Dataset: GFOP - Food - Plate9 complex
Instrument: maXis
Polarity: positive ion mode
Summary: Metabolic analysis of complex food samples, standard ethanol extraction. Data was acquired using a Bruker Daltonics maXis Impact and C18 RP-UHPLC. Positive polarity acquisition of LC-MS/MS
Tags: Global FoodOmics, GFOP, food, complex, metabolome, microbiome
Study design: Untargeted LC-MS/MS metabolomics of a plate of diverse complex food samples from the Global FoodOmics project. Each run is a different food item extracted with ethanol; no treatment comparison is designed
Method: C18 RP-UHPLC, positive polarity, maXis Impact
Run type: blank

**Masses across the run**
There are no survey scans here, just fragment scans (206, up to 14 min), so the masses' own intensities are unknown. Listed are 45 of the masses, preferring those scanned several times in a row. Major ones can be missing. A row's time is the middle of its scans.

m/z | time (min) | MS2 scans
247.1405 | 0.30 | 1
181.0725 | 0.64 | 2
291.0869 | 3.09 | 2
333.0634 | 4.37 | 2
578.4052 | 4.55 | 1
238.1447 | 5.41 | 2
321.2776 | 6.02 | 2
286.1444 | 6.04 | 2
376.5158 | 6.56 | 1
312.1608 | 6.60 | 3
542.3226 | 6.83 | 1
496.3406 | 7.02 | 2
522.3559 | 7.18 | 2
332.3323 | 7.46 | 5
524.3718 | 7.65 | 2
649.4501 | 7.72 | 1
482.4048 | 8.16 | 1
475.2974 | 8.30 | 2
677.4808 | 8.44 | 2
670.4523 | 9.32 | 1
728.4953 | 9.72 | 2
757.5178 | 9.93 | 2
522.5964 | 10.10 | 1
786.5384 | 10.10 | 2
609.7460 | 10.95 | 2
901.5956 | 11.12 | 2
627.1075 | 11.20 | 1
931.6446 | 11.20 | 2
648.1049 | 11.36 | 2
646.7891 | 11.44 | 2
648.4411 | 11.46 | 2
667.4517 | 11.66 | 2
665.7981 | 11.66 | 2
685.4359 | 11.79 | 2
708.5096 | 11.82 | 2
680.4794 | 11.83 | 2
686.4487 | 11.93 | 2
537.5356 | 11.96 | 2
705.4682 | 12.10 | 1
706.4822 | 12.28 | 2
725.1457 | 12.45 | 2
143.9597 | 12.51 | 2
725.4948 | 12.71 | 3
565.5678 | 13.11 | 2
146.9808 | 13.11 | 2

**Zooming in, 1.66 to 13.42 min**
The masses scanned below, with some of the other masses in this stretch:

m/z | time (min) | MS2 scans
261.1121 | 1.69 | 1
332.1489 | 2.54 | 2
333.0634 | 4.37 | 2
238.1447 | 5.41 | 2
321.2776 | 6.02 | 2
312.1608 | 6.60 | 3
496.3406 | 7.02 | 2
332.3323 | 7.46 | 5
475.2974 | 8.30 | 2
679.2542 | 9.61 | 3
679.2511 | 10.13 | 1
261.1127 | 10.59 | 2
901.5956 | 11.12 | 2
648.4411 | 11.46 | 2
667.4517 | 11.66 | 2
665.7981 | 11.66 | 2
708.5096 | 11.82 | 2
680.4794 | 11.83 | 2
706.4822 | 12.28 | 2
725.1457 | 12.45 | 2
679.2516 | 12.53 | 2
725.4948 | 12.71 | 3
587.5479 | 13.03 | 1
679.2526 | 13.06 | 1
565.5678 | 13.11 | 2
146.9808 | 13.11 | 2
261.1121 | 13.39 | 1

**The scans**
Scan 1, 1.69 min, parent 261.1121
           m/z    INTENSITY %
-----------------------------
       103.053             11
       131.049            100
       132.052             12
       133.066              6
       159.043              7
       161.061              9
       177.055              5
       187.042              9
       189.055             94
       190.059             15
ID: Ion C15H17O4+, likely [M+H]+ of C15H16O4; structure open. Likely class: Coumarins and derivatives.
Ranked candidates: 13% Meranzin, COc1ccc2ccc(=O)oc2c1CC(O)C(C)(C)O as [M+H-H2O]+; 9% Isomeranzin, COc1ccc2ccc(=O)oc2c1CC(=O)C(C)C as [M+H]+; 8% Meranzin, COc1ccc2ccc(=O)oc2c1CC1OC1(C)C as [M+H]+; 70% other
Assigned peaks: 189.055: C11H9O3+ (loss of C4H8O); 177.055: C10H9O3+ (loss of C5H8O); 161.061: C10H9O2+; 133.066: C9H9O+; 131.049: C9H7O+

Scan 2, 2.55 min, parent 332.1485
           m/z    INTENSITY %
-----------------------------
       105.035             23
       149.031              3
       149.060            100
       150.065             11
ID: [M+NH4]+ of C18H18O5; probably Diethylene glycol dibenzoate, O=C(OCCOCCOC(=O)c1ccccc1)c1ccccc1 or a near isomer. Likely class: Benzene and substituted derivatives.
Ranked candidates for C18H18O5 [M+NH4]+: 49% Diethylene glycol dibenzoate, O=C(OCCOCCOC(=O)c1ccccc1)c1ccccc1; 51% other
Assigned peaks: 149.060: C9H9O2+

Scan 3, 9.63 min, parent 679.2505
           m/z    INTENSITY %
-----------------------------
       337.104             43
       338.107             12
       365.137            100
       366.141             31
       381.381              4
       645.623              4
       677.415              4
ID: Tentative formulas, best first: C35H39N2O12+ 0.09.

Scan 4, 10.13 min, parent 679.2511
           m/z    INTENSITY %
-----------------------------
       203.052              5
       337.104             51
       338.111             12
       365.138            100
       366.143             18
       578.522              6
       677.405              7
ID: Tentative formulas, best first: C35H39N2O12+ 0.08.

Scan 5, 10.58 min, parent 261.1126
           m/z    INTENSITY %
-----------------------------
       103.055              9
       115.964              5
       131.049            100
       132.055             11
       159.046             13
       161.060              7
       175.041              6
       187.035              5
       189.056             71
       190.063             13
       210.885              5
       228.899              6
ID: Ion C15H17O4+, likely [M+H]+ of C15H16O4; structure open.
Ranked candidates: 13% Meranzin, COc1ccc2ccc(=O)oc2c1CC(O)C(C)(C)O as [M+H-H2O]+; 9% Isomeranzin, COc1ccc2ccc(=O)oc2c1CC(=O)C(C)C as [M+H]+; 8% Meranzin, COc1ccc2ccc(=O)oc2c1CC1OC1(C)C as [M+H]+; 70% other
Assigned peaks: 190.063: C11H10O3+•; 189.056: C11H9O3+ (loss of C4H8O); 161.060: C10H9O2+; 131.049: C9H7O+; 103.055: C8H7+

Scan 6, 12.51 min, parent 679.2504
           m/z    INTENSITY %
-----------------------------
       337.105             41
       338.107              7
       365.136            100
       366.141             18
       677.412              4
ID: Tentative formulas, best first: C35H39N2O12+ 0.09.

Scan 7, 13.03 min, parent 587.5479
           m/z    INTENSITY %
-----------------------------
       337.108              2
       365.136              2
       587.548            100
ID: Composition C36H72N2NaO2+; not identified further. Another ion of the same compound would help confirm this.

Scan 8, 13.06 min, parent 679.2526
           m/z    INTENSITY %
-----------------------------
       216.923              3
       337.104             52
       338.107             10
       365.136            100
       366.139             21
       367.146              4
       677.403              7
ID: Tentative formulas, best first: C38H40NaO10+ 0.30.

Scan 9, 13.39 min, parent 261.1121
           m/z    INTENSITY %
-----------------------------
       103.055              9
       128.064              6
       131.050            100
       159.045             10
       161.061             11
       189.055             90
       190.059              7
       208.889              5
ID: Ion C15H17O4+, likely [M+H]+ of C15H16O4; structure open.
Ranked candidates: 13% Meranzin, COc1ccc2ccc(=O)oc2c1CC(O)C(C)(C)O as [M+H-H2O]+; 9% Isomeranzin, COc1ccc2ccc(=O)oc2c1CC(=O)C(C)C as [M+H]+; 8% Meranzin, COc1ccc2ccc(=O)oc2c1CC1OC1(C)C as [M+H]+; 70% other
Assigned peaks: 189.055: C11H9O3+ (loss of C4H8O); 161.061: C10H9O2+; 159.045: C10H7O2+; 131.050: C9H7O+; 103.055: C8H7+

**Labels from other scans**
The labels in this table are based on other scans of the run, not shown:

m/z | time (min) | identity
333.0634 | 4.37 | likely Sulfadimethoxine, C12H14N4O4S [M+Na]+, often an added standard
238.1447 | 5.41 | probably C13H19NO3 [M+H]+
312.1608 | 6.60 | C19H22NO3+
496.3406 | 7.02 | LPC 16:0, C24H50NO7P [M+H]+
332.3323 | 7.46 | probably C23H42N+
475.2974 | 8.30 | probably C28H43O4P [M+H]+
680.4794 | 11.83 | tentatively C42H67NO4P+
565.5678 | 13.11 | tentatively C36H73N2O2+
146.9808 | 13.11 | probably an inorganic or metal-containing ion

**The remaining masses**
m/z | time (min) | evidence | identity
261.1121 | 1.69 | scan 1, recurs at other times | probably C15H16O4 [M+H]+ (perhaps background, or a peak's tail)
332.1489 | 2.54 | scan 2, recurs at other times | likely Diethylene glycol dibenzoate or an isomer, C18H18O5 [M+NH4]+, usually a lab contaminant (perhaps background, or a peak's tail)
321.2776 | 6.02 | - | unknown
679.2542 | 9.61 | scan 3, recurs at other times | unknown (perhaps background, or a peak's tail)
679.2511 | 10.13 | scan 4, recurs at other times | unknown (perhaps background, or a peak's tail)
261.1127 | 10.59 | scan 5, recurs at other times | probably C15H16O4 [M+H]+ (perhaps background, or a peak's tail)
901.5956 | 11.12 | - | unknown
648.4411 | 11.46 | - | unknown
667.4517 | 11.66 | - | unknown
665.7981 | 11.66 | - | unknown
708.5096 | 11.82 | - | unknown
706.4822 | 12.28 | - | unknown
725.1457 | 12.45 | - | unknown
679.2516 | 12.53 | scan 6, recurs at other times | unknown (perhaps background, or a peak's tail)
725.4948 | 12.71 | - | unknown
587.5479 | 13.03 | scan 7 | probably C36H72N2NaO2+
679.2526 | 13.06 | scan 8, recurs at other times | unknown (perhaps background, or a peak's tail)
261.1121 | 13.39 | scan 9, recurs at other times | probably C15H16O4 [M+H]+ (perhaps background, or a peak's tail)